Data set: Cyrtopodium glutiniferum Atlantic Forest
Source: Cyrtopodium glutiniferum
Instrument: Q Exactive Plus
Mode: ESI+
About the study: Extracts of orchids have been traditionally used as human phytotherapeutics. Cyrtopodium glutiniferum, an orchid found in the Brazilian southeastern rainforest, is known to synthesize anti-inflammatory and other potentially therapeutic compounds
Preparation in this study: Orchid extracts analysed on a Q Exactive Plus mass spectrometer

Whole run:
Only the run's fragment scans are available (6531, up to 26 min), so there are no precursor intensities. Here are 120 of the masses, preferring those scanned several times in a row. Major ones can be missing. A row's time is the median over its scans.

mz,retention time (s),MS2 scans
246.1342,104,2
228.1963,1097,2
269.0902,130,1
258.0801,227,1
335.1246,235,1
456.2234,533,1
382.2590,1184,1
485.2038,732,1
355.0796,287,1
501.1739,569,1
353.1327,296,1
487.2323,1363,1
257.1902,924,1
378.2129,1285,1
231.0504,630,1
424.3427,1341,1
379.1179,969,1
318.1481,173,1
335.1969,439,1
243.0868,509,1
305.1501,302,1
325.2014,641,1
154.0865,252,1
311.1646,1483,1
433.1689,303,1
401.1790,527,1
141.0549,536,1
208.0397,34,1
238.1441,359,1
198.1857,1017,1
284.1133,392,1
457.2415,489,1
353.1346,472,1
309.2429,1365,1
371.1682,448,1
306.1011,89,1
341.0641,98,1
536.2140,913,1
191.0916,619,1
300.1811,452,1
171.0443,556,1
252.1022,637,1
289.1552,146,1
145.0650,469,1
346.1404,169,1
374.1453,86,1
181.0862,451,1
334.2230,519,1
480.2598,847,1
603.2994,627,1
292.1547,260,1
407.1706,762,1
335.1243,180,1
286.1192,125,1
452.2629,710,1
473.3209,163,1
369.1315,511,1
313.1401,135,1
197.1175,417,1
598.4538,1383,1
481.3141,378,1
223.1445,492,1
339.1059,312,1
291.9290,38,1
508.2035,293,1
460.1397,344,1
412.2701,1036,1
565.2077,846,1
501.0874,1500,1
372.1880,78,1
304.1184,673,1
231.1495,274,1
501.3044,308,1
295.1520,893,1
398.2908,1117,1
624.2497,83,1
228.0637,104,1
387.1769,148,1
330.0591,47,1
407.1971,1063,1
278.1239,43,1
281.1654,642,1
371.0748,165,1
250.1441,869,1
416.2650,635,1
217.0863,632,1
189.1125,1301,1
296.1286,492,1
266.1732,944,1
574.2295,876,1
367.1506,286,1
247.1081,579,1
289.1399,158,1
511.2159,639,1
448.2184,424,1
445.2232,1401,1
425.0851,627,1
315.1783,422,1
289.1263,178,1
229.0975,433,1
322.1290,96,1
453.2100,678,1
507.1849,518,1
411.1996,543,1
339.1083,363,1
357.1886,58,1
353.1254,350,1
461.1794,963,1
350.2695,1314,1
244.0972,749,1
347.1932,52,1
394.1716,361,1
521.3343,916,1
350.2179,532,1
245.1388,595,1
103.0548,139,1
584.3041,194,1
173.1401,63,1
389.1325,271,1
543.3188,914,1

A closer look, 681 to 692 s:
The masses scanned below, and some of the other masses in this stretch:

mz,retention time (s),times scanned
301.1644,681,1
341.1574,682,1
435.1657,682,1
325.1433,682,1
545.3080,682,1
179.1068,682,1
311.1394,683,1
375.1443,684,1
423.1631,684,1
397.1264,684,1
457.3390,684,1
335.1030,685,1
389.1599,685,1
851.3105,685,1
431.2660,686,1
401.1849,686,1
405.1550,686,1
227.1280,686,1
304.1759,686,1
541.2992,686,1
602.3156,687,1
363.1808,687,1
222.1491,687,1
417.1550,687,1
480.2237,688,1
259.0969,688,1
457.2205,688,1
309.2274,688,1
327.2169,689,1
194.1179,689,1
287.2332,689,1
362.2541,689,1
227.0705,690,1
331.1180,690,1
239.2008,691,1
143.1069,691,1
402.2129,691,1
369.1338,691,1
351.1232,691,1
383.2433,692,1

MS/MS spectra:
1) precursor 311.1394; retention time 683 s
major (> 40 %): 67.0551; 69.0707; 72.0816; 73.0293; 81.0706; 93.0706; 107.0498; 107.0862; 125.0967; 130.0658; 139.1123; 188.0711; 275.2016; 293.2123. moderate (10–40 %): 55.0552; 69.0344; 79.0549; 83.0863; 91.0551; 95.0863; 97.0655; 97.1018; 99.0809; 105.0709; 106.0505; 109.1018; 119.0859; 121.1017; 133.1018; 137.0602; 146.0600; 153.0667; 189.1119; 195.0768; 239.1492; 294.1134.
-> C18H19N2O3+; most likely C18H18N2O3 as [M+H]+. No structure assigned. A better scan would help confirm this. Confidence 0.84.
Structure candidates for C18H18N2O3 [M+H]+, most likely first: O=C(O)C(Cc1c[nH]c2ccccc12)NCc1ccc(O)cc1 (0.11); something else (0.89)
Peak assignments: 55.0552 C4H7+; 67.0551 C5H7+; 69.0344 C4H5O+; 69.0707 C5H9+; 72.0816 C4H10N+; 73.0293 C3H5O2+; 79.0549 C6H7+; 81.0706 C6H9+; 83.0863 C6H11+; 91.0551 C7H7+; 93.0706 C7H9+; 95.0863 C7H11+; 97.0655 C6H9O+; 97.1018 C7H13+; 99.0809 C6H11O+; 105.0709 C8H9+; 106.0505 C3H8NO3+; 107.0498 C7H7O+; 107.0862 C8H11+; 109.1018 C8H13+; 119.0859 C9H11+; 121.1017 C9H13+; 125.0967 C8H13O+; 130.0658 C9H8N+; 133.1018 C10H13+; 137.0602 C8H9O2+; 146.0600 C9H8NO+; 153.0667 C7H9N2O2+; 188.0711 C11H10NO2+; 195.0768 C9H11N2O3+; 294.1134 C18H16NO3+ (loss of NH3)

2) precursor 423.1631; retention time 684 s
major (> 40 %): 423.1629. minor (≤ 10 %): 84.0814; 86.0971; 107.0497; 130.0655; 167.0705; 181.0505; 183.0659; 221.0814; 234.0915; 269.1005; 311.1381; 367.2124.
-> Fragments with one fitting formula: 130.0655 C9H8N+, 107.0497 C7H7O+, 86.0971 C5H12N+, 84.0814 C5H10N+. Often a marker: 130.0655 (indole methylene), 86.0971 (leucine or isoleucine immonium), 84.0814 (lysine or pipecolate immonium); isomers are possible.

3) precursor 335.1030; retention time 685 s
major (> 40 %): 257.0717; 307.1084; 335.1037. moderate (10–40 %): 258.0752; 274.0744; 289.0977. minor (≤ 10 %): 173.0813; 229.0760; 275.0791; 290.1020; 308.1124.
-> [M+H]+ of C19H14N2O4; best candidate, uncertain: COc1cc(-c2nc(C(=O)O)cc3c2[nH]c2ccccc23)ccc1O. Confidence 0.60. Likely class: Harmala alkaloids.
Structure candidates for C19H14N2O4 [M+H]+, most likely first: COc1cc(-c2nc(C(=O)O)cc3c2[nH]c2ccccc23)ccc1O (0.60); something else (0.40)
Peak assignments: 257.0717 C17H9N2O+ (loss of C2H6O3); 274.0744 C17H10N2O2+•; 289.0977 C18H13N2O2+ (loss of CH2O2); 307.1084 C18H15N2O3+ (loss of CO); 335.1037 precursor

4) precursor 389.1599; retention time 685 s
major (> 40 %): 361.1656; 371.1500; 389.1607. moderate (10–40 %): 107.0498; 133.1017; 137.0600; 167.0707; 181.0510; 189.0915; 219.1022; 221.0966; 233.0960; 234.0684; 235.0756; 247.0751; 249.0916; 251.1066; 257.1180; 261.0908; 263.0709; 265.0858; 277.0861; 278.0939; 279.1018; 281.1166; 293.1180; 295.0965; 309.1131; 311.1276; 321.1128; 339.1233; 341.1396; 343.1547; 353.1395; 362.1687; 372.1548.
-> C21H25O7+; most likely C21H24O7 as [M+H]+. No structure assigned. Confidence 0.82.
Peak assignments: 107.0498 C7H7O+; 133.1017 C10H13+; 137.0600 C8H9O2+; 167.0707 C9H11O3+; 181.0510 C9H9O4+; 189.0915 C12H13O2+; 219.1022 C13H15O3+; 221.0966 C16H13O+; 257.1180 C16H17O3+; 293.1180 C19H17O3+; 309.1131 C19H17O4+; 321.1128 C20H17O4+; 341.1396 C20H21O5+ (loss of CH4O2); 343.1547 C20H23O5+ (loss of CH2O2); 353.1395 C21H21O5+ (loss of 2 H2O); 361.1656 C20H25O6+ (loss of CO); 371.1500 C21H23O6+ (loss of H2O); 389.1607 precursor

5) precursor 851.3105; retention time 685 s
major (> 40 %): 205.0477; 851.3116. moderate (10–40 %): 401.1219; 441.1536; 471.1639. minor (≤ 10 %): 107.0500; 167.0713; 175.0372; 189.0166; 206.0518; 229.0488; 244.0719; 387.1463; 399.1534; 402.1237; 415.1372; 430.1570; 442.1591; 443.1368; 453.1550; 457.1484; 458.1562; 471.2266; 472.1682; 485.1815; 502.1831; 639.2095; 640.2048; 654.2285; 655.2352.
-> Best ion formula, uncertain: C42H52NaO17+. Confidence 0.69.
Peak assignments: 107.0500 C7H7O+; 175.0372 C8H8NaO3+; 205.0477 C9H10NaO4+; 401.1219 C19H22NaO8+; 441.1536 C22H26NaO8+; 453.1550 C23H26NaO8+; 458.1562 C22H27NaO9+•; 471.1639 C23H28NaO9+; 485.1815 C24H30NaO9+; 851.3116 precursor

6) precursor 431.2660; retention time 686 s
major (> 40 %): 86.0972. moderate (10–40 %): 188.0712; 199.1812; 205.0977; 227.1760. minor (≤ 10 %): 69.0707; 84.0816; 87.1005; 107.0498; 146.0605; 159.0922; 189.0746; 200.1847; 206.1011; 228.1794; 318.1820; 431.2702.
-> C23H35N4O4+; most likely C23H34N4O4 as [M+H]+. No structure assigned. Confidence 0.99. Likely class: Polypeptides.
Structure candidates for C23H34N4O4 [M+H]+, most likely first: CC(C)CC(N)C(=O)NC(CC(C)C)C(=O)NC(Cc1c[nH]c2ccccc12)C(=O)O (0.17); CCC(C)C(N)C(=O)NC(CC(C)C)C(=O)NC(Cc1c[nH]c2ccccc12)C(=O)O (0.12); CCC(C)C(NC(=O)C(N)CC(C)C)C(=O)NC(Cc1c[nH]c2ccccc12)C(=O)O (0.10); CCC(C)C(N)C(=O)NC(C(=O)NC(Cc1c[nH]c2ccccc12)C(=O)O)C(C)CC (0.08); something else (0.53)
Peak assignments: 86.0972 C5H12N+; 146.0605 C9H8NO+; 188.0712 C11H10NO2+; 199.1812 C11H23N2O+; 205.0977 C11H13N2O2+; 227.1760 C12H23N2O2+; 431.2702 precursor

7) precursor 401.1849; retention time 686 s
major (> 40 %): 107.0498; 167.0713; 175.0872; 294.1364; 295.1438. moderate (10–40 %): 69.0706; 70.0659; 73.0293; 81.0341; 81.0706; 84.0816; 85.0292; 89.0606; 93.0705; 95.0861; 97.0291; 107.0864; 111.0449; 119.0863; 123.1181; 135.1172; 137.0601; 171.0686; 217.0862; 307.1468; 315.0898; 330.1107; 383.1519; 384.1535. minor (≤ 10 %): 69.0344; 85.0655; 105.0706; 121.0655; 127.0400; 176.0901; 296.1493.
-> Fragments with one fitting formula: 167.0713 C9H11O3+, 135.1172 C10H15+, 127.0400 C6H7O3+, 121.0655 C8H9O+, 119.0863 C9H11+, 111.0449 C6H7O2+, 107.0864 C8H11+, 107.0498 C7H7O+, 105.0706 C8H9+, 97.0291 C5H5O2+, 95.0861 C7H11+, 93.0705 C7H9+, 89.0606 C4H9O2+, 85.0655 C5H9O+, 85.0292 C4H5O2+, 84.0816 C5H10N+, 81.0706 C6H9+, 81.0341 C5H5O+, 70.0659 C4H8N+, 69.0706 C5H9+. Often a marker: 89.0606 (polyethylene glycol unit), 84.0816 (lysine or pipecolate immonium); isomers are possible.

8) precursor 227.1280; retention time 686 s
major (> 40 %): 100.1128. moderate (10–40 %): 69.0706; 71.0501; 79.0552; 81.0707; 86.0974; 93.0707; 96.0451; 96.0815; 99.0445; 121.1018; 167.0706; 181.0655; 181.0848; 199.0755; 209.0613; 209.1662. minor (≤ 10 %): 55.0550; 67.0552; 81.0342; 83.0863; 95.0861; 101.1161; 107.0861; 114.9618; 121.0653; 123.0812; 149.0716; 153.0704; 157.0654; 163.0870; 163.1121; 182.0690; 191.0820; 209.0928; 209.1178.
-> Mass differences fit C6H10O4 to 81.0707. Fragments with one fitting formula: 163.1121 C11H15O+, 123.0812 C8H11O+, 121.1018 C9H13+, 121.0653 C8H9O+, 107.0861 C8H11+, 99.0445 C5H7O2+, 96.0815 C6H10N+, 95.0861 C7H11+, 93.0707 C7H9+, 83.0863 C6H11+, 81.0707 C6H9+, 81.0342 C5H5O+, 69.0706 C5H9+.

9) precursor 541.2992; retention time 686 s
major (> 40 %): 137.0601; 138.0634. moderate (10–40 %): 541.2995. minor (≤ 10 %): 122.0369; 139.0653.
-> C26H46NaO10+; most likely C26H46O10 as [M+Na]+. No structure assigned. A better scan would help confirm this. Confidence 0.80.
Peak assignments: 137.0601 C8H9O2+; 541.2995 precursor

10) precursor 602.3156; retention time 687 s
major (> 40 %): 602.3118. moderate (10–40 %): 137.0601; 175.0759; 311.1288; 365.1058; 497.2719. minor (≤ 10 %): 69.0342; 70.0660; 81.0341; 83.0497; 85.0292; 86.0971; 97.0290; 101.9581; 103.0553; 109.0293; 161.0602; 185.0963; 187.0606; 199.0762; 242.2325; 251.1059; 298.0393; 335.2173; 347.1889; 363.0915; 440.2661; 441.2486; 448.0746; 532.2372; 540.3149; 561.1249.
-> Fragments with one fitting formula: 109.0293 C6H5O2+, 97.0290 C5H5O2+, 86.0971 C5H12N+, 85.0292 C4H5O2+, 83.0497 C5H7O+, 81.0341 C5H5O+, 69.0342 C4H5O+.

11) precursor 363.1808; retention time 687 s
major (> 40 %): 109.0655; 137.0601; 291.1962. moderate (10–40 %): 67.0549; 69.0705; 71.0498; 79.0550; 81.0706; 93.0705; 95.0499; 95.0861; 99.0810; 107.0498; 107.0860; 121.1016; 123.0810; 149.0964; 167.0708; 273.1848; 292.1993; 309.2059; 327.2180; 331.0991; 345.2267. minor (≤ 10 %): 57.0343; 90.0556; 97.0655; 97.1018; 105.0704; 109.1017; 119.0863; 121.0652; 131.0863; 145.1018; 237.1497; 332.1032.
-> C20H27O6+; most likely C20H26O6 as [M+H]+. No structure assigned. Confidence 0.81.
Peak assignments: 57.0343 C3H5O+; 67.0549 C5H7+; 69.0705 C5H9+; 71.0498 C4H7O+; 79.0550 C6H7+; 81.0706 C6H9+; 93.0705 C7H9+; 95.0499 C6H7O+; 95.0861 C7H11+; 97.0655 C6H9O+; 97.1018 C7H13+; 99.0810 C6H11O+; 105.0704 C8H9+; 107.0498 C7H7O+; 107.0860 C8H11+; 109.0655 C7H9O+; 109.1017 C8H13+; 119.0863 C9H11+; 121.0652 C8H9O+; 121.1016 C9H13+; 123.0810 C8H11O+; 131.0863 C10H11+; 137.0601 C8H9O2+; 145.1018 C11H13+; 149.0964 C10H13O+; 167.0708 C9H11O3+; 237.1497 C14H21O3+; 291.1962 C18H27O3+ (loss of C2O3)

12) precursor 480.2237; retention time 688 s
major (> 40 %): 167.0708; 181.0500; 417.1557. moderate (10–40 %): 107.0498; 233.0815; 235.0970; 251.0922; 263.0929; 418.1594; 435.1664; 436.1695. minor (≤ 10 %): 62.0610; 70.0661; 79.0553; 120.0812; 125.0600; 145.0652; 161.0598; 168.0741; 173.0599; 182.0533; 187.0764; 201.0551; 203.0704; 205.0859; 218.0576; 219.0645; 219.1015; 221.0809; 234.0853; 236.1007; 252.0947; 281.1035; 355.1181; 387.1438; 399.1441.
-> C24H34NO9+; most likely C24H30O9 as [M+NH4]+. No structure assigned. Confidence 0.85.
Peak assignments: 79.0553 C6H7+; 107.0498 C7H7O+; 125.0600 C7H9O2+; 145.0652 C10H9O+; 161.0598 C10H9O2+; 167.0708 C9H11O3+; 173.0599 C11H9O2+; 181.0500 C9H9O4+; 187.0764 C12H11O2+; 201.0551 C12H9O3+; 233.0815 C13H13O4+; 235.0970 C13H15O4+; 251.0922 C13H15O5+; 263.0929 C14H15O5+; 281.1035 C14H17O6+; 417.1557 C22H25O8+; 435.1664 C22H27O9+ (loss of C2H7N)

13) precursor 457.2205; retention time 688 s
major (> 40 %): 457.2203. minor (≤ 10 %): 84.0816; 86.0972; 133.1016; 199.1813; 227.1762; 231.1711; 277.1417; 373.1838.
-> Fragments with one fitting formula: 133.1016 C10H13+, 86.0972 C5H12N+, 84.0816 C5H10N+. Often a marker: 86.0972 (leucine or isoleucine immonium), 84.0816 (lysine or pipecolate immonium); isomers are possible.

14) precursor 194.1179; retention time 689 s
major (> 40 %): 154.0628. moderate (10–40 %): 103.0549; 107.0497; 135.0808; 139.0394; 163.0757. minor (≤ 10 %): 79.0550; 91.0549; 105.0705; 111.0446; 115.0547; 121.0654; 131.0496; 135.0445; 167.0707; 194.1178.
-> Ion formula C11H16NO2+; adduct and structure open. Some main peaks are unassigned, so the spectrum may be mixed.

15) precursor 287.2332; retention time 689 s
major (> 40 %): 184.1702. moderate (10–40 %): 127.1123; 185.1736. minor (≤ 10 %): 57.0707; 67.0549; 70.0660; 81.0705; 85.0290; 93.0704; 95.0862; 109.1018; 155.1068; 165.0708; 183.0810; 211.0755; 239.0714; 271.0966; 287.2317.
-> [M+H]+ of C15H30N2O3, probably carboxymethyl-dimethyl-[3-(octanoylamino)propyl]azanium, CCCCCCCC(=O)NCCC[N+](C)(C)CC(=O)[O-]. Confidence 0.80.
Structure candidates for C15H30N2O3 [M+H]+, most likely first: carboxymethyl-dimethyl-[3-(octanoylamino)propyl]azanium, CCCCCCCC(=O)NCCC[N+](C)(C)CC(=O)[O-] (0.80); something else (0.20)
Peak assignments: 57.0707 C4H9+ from *CCCC; 109.1018 C8H13+; 127.1123 C8H15O+ from *C(=O)CCCCCCC; 184.1702 C11H22NO+ from *CCCNC(=O)CCCCCCC; 287.2317 precursor

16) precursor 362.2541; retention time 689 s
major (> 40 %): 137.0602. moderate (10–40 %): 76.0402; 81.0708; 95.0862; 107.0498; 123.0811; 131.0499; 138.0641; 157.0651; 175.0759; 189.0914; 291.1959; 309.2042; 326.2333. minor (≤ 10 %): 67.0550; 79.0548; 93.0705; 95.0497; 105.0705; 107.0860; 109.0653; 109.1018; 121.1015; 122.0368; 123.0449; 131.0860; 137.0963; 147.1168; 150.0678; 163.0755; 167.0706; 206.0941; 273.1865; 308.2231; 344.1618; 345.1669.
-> Best ion formula, uncertain: C18H36NO6+. Confidence 0.77.
Peak assignments: 67.0550 C5H7+; 79.0548 C6H7+; 81.0708 C6H9+; 93.0705 C7H9+; 95.0497 C6H7O+; 95.0862 C7H11+; 107.0498 C7H7O+; 107.0860 C8H11+; 109.0653 C7H9O+; 109.1018 C8H13+; 121.1015 C9H13+; 123.0449 C7H7O2+; 123.0811 C8H11O+; 131.0499 C9H7O+; 131.0860 C10H11+; 137.0602 C8H9O2+; 137.0963 C9H13O+; 147.1168 C11H15+; 157.0651 C11H9O+; 163.0755 C10H11O2+; 167.0706 C9H11O3+; 175.0759 C11H11O2+; 189.0914 C12H13O2+; 326.2333 C18H32NO4+ (loss of 2 H2O)

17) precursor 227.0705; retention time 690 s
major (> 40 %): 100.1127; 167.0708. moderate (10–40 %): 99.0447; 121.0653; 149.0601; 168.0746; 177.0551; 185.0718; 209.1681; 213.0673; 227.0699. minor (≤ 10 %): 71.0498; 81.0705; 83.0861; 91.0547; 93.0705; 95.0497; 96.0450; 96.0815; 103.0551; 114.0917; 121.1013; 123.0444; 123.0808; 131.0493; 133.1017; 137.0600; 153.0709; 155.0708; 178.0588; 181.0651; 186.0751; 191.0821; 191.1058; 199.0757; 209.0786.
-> Best ion formula, uncertain: C14H11O3+.

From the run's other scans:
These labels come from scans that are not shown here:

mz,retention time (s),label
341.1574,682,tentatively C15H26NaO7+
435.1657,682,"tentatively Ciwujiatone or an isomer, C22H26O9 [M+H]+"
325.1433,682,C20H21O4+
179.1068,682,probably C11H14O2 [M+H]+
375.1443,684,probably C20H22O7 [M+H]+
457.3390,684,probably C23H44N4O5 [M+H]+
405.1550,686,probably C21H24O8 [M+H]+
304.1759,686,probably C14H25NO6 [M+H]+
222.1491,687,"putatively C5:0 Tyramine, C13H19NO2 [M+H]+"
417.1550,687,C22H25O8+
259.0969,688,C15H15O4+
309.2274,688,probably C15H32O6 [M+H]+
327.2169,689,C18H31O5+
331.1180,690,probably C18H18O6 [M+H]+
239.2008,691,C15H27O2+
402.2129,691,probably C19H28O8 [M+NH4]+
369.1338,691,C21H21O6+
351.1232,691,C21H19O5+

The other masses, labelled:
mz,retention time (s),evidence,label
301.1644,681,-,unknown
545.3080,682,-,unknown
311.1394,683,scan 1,probably C18H18N2O3 [M+H]+
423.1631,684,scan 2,unknown
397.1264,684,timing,probably [M+Na]+ of the molecule that gives 375.1443 (C20H22O7)
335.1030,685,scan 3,"tentatively COc1cc(-c2nc(C(=O)O)cc3c2[nH]c2ccccc23)ccc1O, C19H14N2O4 [M+H]+"
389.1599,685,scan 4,probably C21H24O7 [M+H]+
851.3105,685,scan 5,tentatively C42H52NaO17+
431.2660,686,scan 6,probably C23H34N4O4 [M+H]+
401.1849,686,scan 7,unknown
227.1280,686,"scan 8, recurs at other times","unknown (perhaps background, or a peak's tail)"
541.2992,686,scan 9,probably C26H46O10 [M+Na]+
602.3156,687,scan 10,unknown
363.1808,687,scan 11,probably C20H26O6 [M+H]+
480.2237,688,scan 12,probably C24H30O9 [M+NH4]+
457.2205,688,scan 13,unknown
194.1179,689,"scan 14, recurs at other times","probably C11H16NO2+ (the spectrum may be mixed) (perhaps background, or a peak's tail)"
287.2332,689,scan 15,"likely carboxymethyl-dimethyl-[3-(octanoylamino)propyl]azanium, C15H30N2O3 [M+H]+, usually a lab contaminant"
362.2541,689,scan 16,tentatively C18H36NO6+
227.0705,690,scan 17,tentatively C14H11O3+
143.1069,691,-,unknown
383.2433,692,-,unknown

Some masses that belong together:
- At 684 s, 2 masses probably come from one molecule, C20H22O7: 375.1443 [M+H]+ and 397.1264 [M+Na]+.